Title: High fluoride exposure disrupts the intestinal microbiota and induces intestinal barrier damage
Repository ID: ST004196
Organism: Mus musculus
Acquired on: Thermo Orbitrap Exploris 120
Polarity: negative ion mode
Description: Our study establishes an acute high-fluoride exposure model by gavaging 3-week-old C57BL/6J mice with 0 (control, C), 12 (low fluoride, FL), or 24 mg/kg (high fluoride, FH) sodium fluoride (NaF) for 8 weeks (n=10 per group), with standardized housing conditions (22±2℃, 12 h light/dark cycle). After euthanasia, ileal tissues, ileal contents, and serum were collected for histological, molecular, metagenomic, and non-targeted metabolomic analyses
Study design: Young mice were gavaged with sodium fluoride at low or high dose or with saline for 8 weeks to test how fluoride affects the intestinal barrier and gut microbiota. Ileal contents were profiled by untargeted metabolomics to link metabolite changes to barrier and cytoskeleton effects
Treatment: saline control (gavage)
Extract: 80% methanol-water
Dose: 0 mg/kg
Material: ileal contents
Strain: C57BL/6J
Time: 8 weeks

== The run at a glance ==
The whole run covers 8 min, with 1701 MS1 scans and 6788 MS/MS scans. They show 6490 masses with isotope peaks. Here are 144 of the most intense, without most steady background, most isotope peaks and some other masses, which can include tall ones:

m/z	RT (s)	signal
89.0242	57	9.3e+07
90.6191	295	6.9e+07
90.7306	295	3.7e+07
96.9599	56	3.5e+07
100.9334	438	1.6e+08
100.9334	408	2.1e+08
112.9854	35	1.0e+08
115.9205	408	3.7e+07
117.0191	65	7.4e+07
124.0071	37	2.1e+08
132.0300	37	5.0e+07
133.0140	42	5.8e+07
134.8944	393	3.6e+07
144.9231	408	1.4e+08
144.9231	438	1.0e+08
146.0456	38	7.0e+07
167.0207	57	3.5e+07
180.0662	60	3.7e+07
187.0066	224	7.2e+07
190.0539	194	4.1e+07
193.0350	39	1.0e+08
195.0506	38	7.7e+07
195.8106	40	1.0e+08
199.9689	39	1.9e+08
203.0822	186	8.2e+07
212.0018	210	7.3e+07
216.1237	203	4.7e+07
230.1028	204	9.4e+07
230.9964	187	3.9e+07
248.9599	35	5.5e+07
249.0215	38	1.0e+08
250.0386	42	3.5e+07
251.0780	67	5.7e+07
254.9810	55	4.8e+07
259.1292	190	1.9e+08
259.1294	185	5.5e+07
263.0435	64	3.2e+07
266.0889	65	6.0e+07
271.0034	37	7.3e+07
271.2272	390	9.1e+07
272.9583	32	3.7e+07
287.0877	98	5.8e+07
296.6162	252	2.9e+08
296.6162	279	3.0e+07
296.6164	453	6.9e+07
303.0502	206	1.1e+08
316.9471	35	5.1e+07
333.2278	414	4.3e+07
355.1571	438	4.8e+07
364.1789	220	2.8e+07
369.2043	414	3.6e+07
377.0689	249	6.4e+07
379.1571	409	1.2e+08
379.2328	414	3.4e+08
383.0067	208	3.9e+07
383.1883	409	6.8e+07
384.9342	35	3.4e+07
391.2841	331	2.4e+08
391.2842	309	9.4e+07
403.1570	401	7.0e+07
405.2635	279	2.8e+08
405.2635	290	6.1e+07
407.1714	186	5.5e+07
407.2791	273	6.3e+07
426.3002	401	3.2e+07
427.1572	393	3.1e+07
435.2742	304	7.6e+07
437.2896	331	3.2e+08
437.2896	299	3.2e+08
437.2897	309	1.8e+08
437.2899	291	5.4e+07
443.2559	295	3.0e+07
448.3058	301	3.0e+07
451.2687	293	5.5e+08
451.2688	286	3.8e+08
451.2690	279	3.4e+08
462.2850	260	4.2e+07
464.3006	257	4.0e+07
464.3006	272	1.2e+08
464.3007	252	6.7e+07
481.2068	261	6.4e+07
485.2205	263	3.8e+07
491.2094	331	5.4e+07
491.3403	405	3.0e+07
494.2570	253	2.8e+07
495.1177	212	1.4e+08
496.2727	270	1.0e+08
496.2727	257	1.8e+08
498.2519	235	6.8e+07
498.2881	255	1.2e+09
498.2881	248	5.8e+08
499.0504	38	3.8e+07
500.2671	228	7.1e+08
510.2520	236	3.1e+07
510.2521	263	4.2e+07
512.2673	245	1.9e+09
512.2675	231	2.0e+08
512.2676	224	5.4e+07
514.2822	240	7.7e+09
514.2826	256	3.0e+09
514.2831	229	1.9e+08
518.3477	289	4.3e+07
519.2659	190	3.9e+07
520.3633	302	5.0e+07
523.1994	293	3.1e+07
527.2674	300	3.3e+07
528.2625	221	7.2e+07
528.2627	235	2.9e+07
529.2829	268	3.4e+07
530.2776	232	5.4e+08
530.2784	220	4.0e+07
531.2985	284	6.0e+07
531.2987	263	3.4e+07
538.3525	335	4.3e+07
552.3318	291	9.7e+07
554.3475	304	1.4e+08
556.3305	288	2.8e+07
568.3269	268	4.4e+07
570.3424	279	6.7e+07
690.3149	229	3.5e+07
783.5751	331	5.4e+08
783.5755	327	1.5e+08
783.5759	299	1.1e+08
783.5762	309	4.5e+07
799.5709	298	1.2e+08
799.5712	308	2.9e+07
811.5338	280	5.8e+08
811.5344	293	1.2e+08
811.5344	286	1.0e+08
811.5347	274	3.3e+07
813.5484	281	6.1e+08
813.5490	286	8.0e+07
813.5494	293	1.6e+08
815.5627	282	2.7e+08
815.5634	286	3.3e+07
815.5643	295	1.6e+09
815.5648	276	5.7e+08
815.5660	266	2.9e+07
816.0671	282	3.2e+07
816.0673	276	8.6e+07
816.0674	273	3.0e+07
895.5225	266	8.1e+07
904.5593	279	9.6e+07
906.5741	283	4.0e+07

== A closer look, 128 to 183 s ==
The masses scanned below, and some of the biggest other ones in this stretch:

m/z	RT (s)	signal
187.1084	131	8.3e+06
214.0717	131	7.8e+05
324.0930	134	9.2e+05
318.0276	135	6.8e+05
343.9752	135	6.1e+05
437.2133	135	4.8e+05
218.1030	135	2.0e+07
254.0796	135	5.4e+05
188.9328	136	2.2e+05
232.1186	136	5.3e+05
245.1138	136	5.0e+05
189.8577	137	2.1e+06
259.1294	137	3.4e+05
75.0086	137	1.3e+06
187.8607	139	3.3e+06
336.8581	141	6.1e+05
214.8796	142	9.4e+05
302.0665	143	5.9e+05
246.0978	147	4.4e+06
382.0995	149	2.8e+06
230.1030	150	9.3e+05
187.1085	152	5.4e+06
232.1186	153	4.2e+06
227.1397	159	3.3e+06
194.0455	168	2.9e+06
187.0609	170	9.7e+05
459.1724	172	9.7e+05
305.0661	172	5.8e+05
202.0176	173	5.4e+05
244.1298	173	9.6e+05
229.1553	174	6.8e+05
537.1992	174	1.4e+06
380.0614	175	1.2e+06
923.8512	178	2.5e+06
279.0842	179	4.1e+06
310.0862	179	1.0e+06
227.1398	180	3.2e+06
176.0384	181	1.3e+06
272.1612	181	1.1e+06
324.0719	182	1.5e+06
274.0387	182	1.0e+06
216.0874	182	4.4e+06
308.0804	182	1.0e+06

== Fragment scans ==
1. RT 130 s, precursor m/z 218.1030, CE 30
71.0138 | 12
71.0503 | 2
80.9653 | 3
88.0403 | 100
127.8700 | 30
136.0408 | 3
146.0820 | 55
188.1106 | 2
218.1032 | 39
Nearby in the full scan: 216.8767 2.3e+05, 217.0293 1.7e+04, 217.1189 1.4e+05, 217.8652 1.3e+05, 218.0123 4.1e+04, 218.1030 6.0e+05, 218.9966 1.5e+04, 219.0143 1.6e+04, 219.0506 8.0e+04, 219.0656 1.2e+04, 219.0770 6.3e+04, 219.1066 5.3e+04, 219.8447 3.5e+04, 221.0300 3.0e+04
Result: pantothenic acid, CC(C)(CO)C(O)C(=O)NCCC(=O)O; C9H17NO5, [M-H]-. No standard was run. Estimated probability 0.95. Class: Organooxygen compounds.
Annotated peaks: 71.0138 = C3H3O2- (C6H13NO3 lost); 88.0403 = C3H6NO2- (C6H10O3 lost); 146.0820 = C6H12NO3- (C3H4O2 lost); 218.1032 = C9H16NO5- (precursor)
Possible structures for C9H17NO5 [M-H]- (probability): pantothenic acid, CC(C)(CO)C(O)C(=O)NCCC(=O)O: 0.95; not listed: 0.05

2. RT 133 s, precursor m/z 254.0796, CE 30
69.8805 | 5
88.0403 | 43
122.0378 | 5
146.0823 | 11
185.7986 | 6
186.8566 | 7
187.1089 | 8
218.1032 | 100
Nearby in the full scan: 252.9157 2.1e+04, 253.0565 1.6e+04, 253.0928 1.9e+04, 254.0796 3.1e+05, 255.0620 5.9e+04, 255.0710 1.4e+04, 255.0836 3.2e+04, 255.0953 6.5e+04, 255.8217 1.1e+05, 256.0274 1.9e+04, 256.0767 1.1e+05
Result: Appears at about the same time as scan 1, and the two masses fit one molecule, C9H17NO5, as [M-H]- there and [M+Cl]- here. pantothenic acid, CC(C)(CO)C(O)C(=O)NCCC(=O)O; C9H17NO5, [M+Cl]-. No standard was run. Estimated probability 0.94. Class: Organooxygen compounds.
Annotated peaks: 88.0403 = C3H6NO2- (C6H11ClO3 lost); 122.0378 = C4H9ClNO- (C5H8O4 lost); 146.0823 = C6H12NO3- (C3H5ClO2 lost); 218.1032 = C9H16NO5- (HCl lost)
Possible structures for C9H17NO5 [M+Cl]- (probability): pantothenic acid, CC(C)(CO)C(O)C(=O)NCCC(=O)O: 0.94; not listed: 0.06

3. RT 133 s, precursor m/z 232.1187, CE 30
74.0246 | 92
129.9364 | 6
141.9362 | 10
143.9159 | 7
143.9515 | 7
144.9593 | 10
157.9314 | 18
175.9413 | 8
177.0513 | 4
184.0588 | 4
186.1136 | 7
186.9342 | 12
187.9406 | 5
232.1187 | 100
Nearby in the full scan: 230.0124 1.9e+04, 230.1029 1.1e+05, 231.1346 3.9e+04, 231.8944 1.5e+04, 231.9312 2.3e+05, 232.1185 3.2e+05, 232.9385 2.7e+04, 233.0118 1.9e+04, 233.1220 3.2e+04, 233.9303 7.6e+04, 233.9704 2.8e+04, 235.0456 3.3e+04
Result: Ion formula C10H18NO5-; adduct and structure open. Estimated probability 0.98. Class: Carboxylic acids and derivatives.
Annotated peaks: 74.0246 = C2H4NO2- (C8H14O3 lost); 186.1136 = C9H16NO3- (CH2O2 lost); 232.1187 = C10H18NO5- (precursor)

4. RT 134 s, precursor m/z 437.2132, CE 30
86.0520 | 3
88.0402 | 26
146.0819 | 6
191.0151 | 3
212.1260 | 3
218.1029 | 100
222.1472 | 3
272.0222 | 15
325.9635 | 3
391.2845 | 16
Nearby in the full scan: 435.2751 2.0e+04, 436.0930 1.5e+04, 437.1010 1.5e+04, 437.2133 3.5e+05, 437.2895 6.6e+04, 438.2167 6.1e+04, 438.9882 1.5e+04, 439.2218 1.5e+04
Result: Comes out with scan 1, and together they fit one molecule, C9H17NO5, as [M-H]- there and [2M-H]- here. That would make the ion C18H33N2O10-.
Annotated peaks: 88.0402 = C3H6NO2-; 146.0819 = C6H12NO3-; 218.1029 = C9H16NO5-

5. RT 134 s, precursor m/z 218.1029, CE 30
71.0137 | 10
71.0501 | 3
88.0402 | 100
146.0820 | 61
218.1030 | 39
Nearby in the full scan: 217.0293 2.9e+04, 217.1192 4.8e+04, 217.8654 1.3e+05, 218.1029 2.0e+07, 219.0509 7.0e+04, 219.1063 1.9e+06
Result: pantothenic acid, CC(C)(CO)C(O)C(=O)NCCC(=O)O; C9H17NO5, [M-H]-. No standard was run. Estimated probability 0.97. Class: Organooxygen compounds.
Annotated peaks: 71.0137 = C3H3O2- (C6H13NO3 lost); 88.0402 = C3H6NO2- (C6H10O3 lost); 146.0820 = C6H12NO3- (C3H4O2 lost); 218.1030 = C9H16NO5- (precursor)
Possible structures for C9H17NO5 [M-H]- (probability): pantothenic acid, CC(C)(CO)C(O)C(=O)NCCC(=O)O: 0.97; not listed: 0.03

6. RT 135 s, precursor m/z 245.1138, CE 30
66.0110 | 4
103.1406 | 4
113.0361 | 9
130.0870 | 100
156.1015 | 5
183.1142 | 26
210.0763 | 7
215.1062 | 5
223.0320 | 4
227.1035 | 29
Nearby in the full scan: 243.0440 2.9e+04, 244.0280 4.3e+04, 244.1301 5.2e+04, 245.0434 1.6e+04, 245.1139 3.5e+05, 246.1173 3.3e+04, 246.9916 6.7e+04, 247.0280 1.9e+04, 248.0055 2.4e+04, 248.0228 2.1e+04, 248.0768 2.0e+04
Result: Likely formula C10H18N2O5 ([M-H]-, ion C10H17N2O5-). Estimated probability 0.98. Class: Carboxylic acids and derivatives.
Annotated peaks: 113.0361 = C4H5N2O2- (C6H12O3 lost); 130.0870 = C6H12NO2- (C4H5NO3 lost); 183.1142 = C9H15N2O2- (CH2O3 lost); 210.0763 = C10H12NO4- (H2O + NH3 lost); 227.1035 = C10H15N2O4- (H2O lost)
Possible structures for C10H18N2O5 [M-H]- (probability): aspartylleucine, CC(C)CC(NC(=O)C(N)CC(=O)O)C(=O)O: 0.16; Asp-Ile, CCC(C)C(NC(=O)C(N)CC(=O)O)C(=O)O: 0.14; not listed: 0.70

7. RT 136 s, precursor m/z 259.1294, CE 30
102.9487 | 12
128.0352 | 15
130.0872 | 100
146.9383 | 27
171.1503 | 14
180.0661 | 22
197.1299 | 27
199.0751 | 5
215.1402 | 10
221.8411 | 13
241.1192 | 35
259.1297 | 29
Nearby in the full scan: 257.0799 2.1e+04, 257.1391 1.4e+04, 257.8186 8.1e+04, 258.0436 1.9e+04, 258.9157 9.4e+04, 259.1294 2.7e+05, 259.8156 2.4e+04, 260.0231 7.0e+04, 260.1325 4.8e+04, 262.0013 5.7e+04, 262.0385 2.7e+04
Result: Likely formula C11H20N2O5 ([M-H]-, ion C11H19N2O5-). Estimated probability 0.96. Class: Carboxylic acids and derivatives.
Annotated peaks: 128.0352 = C5H6NO3- (C6H13NO2 lost); 130.0872 = C6H12NO2- (C5H7NO3 lost); 171.1503 = C9H19N2O- (C2O4 lost); 180.0661 = C9H10NO3-; 197.1299 = C10H17N2O2- (CH2O3 lost); 215.1402 = C10H19N2O3- (CO2 lost); 241.1192 = C11H17N2O4- (H2O lost); 259.1297 = C11H19N2O5- (precursor)
Possible structures for C11H20N2O5 [M-H]- (probability): Glu-Leu, CC(C)CC(NC(=O)C(N)CCC(=O)O)C(=O)O: 0.22; glutamylisoleucine, CCC(C)C(NC(=O)C(N)CCC(=O)O)C(=O)O: 0.11; not listed: 0.67

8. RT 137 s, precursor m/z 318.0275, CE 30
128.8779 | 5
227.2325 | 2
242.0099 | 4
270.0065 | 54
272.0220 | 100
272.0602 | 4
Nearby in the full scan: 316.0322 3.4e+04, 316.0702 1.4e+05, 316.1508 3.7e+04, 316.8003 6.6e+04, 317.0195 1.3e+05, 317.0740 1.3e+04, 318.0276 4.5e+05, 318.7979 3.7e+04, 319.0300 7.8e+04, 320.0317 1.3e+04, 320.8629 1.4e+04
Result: Neutral losses: CH2O2 to 272.0220. Tentative formulas, best first: C14H9ClN3O4-, score 0.09.

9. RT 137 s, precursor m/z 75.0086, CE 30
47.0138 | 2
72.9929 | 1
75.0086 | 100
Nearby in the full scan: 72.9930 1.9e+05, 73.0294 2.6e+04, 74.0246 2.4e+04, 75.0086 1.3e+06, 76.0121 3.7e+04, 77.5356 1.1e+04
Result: Ion formula C2H3O3-; adduct and structure open. Possibly formed in the source. Estimated probability 0.98.
Annotated peaks: 47.0138 = CH3O2- (CO lost); 75.0086 = C2H3O3- (precursor)

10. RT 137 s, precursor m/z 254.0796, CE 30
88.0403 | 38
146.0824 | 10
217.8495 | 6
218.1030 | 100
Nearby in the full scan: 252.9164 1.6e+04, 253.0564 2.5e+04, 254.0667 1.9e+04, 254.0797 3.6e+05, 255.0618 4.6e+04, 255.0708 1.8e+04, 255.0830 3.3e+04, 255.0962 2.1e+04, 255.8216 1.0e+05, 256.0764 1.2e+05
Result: Elutes with scan 1, and the two masses fit one molecule, C9H17NO5, as [M-H]- there and [M+Cl]- here. pantothenic acid, CC(C)(CO)C(O)C(=O)NCCC(=O)O; C9H17NO5, [M+Cl]-. No standard was run. Estimated probability 0.95. Class: Organooxygen compounds.
Annotated peaks: 88.0403 = C3H6NO2- (C6H11ClO3 lost); 146.0824 = C6H12NO3- (C3H5ClO2 lost); 218.1030 = C9H16NO5- (HCl lost)
Possible structures for C9H17NO5 [M+Cl]- (probability): pantothenic acid, CC(C)(CO)C(O)C(=O)NCCC(=O)O: 0.95; not listed: 0.05

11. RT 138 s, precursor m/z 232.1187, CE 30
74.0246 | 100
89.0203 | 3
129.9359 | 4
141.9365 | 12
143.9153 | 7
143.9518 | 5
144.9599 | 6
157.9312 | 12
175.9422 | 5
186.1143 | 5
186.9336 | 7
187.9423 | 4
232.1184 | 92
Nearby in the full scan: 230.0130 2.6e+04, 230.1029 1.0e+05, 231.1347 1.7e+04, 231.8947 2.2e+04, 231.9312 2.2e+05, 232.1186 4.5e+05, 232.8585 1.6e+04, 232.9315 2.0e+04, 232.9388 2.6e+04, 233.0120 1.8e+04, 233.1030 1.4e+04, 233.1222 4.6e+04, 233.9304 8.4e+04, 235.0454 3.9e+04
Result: Ion formula C10H18NO5-; adduct and structure open. Estimated probability 0.98. Class: Carboxylic acids and derivatives.
Annotated peaks: 74.0246 = C2H4NO2- (C8H14O3 lost); 232.1184 = C10H18NO5- (precursor)

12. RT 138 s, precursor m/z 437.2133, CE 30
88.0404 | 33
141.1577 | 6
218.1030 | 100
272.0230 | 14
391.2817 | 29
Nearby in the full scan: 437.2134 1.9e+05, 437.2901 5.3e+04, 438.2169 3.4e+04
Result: Elutes with scan 1, and the two masses fit one molecule, C9H17NO5, as [M-H]- there and [2M-H]- here. That would make the ion C18H33N2O10-.
Annotated peaks: 88.0404 = C3H6NO2-; 218.1030 = C9H16NO5-

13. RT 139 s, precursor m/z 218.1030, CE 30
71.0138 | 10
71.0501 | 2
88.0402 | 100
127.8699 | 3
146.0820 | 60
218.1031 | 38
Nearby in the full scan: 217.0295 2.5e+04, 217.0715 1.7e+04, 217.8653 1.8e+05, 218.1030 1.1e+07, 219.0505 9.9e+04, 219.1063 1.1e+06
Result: Ion formula C9H16NO5-; adduct and structure open. Estimated probability 1.00. Class: Organooxygen compounds.
Annotated peaks: 71.0138 = C3H3O2- (C6H13NO3 lost); 88.0402 = C3H6NO2- (C6H10O3 lost); 146.0820 = C6H12NO3- (C3H4O2 lost); 218.1031 = C9H16NO5- (precursor)

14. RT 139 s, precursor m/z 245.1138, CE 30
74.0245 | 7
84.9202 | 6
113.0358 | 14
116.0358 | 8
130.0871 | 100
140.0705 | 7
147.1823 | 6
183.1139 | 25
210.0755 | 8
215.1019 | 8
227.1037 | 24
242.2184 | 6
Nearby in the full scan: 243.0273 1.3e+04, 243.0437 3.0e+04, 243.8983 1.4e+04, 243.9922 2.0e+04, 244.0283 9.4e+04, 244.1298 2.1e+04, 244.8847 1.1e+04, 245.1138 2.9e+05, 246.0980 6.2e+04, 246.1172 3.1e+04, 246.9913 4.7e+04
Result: Likely formula C10H18N2O5 ([M-H]-, ion C10H17N2O5-). Estimated probability 0.97. Class: Carboxylic acids and derivatives.
Annotated peaks: 74.0245 = C2H4NO2- (C8H13NO3 lost); 113.0358 = C4H5N2O2- (C6H12O3 lost); 116.0358 = C4H6NO3- (C6H11NO2 lost); 130.0871 = C6H12NO2- (C4H5NO3 lost); 140.0705 = C7H10NO2- (C3H7NO3 lost); 183.1139 = C9H15N2O2- (CH2O3 lost); 227.1037 = C10H15N2O4- (H2O lost)
Possible structures for C10H18N2O5 [M-H]- (probability): aspartylleucine, CC(C)CC(NC(=O)C(N)CC(=O)O)C(=O)O: 0.16; Asp-Ile, CCC(C)C(NC(=O)C(N)CC(=O)O)C(=O)O: 0.14; not listed: 0.70

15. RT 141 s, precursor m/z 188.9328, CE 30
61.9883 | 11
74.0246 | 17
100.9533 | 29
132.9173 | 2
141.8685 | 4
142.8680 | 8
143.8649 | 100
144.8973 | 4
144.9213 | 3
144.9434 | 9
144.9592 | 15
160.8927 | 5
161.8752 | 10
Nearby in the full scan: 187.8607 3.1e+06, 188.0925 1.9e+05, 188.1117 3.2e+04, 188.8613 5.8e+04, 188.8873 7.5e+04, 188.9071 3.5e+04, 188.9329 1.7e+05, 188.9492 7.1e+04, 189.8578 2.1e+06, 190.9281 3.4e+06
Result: Likely inorganic or metal-containing ion. Estimated probability 0.80. The spectrum may be mixed.

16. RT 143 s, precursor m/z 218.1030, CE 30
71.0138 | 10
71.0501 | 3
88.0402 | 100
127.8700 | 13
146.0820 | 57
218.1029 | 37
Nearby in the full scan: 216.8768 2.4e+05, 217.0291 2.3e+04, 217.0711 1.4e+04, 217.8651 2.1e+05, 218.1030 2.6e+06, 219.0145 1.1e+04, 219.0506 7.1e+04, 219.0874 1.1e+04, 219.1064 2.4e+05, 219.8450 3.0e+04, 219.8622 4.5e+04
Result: pantothenic acid, CC(C)(CO)C(O)C(=O)NCCC(=O)O; C9H17NO5, [M-H]-. No standard was run. Estimated probability 0.97. Class: Organooxygen compounds.
Annotated peaks: 71.0138 = C3H3O2- (C6H13NO3 lost); 88.0402 = C3H6NO2- (C6H10O3 lost); 146.0820 = C6H12NO3- (C3H4O2 lost); 218.1029 = C9H16NO5- (precursor)
Possible structures for C9H17NO5 [M-H]- (probability): pantothenic acid, CC(C)(CO)C(O)C(=O)NCCC(=O)O: 0.97; not listed: 0.03

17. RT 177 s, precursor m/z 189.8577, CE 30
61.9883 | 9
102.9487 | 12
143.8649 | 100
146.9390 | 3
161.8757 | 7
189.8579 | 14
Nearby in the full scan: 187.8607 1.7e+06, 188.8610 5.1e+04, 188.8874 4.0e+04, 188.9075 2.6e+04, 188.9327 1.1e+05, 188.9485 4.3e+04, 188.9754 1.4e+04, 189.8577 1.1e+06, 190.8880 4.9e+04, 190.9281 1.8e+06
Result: Likely inorganic or metal-containing ion. A better scan would help confirm this. Estimated probability 0.78.

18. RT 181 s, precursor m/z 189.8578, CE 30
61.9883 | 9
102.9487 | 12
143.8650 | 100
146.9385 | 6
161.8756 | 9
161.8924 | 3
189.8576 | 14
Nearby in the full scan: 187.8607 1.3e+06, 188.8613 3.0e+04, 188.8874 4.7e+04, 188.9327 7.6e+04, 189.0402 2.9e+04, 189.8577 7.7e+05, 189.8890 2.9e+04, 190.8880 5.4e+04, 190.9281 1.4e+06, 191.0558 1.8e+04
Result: Likely inorganic or metal-containing ion. A better scan would help confirm this. Estimated probability 0.78.

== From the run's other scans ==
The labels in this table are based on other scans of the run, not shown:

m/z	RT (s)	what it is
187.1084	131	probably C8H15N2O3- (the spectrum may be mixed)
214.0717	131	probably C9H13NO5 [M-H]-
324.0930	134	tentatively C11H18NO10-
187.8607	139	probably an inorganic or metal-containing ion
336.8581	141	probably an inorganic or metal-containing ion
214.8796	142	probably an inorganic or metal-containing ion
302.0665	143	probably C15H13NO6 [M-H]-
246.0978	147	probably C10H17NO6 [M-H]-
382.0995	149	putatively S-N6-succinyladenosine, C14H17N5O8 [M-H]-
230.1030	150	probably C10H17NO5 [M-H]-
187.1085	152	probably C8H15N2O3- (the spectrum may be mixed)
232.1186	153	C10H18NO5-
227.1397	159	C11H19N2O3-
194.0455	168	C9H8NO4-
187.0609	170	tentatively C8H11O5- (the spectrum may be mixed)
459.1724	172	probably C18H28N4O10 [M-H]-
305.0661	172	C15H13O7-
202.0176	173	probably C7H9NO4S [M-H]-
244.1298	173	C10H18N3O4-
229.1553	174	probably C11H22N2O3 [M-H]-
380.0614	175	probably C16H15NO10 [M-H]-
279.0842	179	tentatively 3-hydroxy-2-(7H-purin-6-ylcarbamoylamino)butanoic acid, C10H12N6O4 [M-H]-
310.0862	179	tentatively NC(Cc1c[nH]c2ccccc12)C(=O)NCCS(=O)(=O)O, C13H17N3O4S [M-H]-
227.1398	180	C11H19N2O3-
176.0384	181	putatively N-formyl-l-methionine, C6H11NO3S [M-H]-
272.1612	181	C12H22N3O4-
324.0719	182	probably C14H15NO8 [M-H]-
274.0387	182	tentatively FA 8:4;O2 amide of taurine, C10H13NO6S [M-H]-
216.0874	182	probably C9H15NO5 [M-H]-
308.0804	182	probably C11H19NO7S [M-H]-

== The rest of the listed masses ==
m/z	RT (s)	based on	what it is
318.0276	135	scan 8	unlabelled
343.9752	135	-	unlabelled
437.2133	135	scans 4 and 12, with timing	probably [2M-H]- of the molecule that gives 218.1030 (pantothenic acid)
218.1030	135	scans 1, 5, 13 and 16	pantothenic acid, C9H17NO5 [M-H]-
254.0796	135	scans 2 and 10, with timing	probably [M+Cl]- of the molecule that gives 218.1030 (pantothenic acid)
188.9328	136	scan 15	probably an inorganic or metal-containing ion
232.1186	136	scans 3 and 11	C10H18NO5-
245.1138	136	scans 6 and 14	probably C10H18N2O5 [M-H]-
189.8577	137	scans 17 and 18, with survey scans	probably an isotope peak of 187.8607
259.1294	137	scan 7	probably C11H20N2O5 [M-H]-
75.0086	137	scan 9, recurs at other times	probably C2H3O3- (perhaps background, or a peak's tail)
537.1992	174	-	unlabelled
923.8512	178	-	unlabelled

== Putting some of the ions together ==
- At 135 s, 3 masses probably come from one molecule, pantothenic acid (C9H17NO5): 218.1030 [M-H]-, 254.0796 [M+Cl]- and 437.2133 [2M-H]-.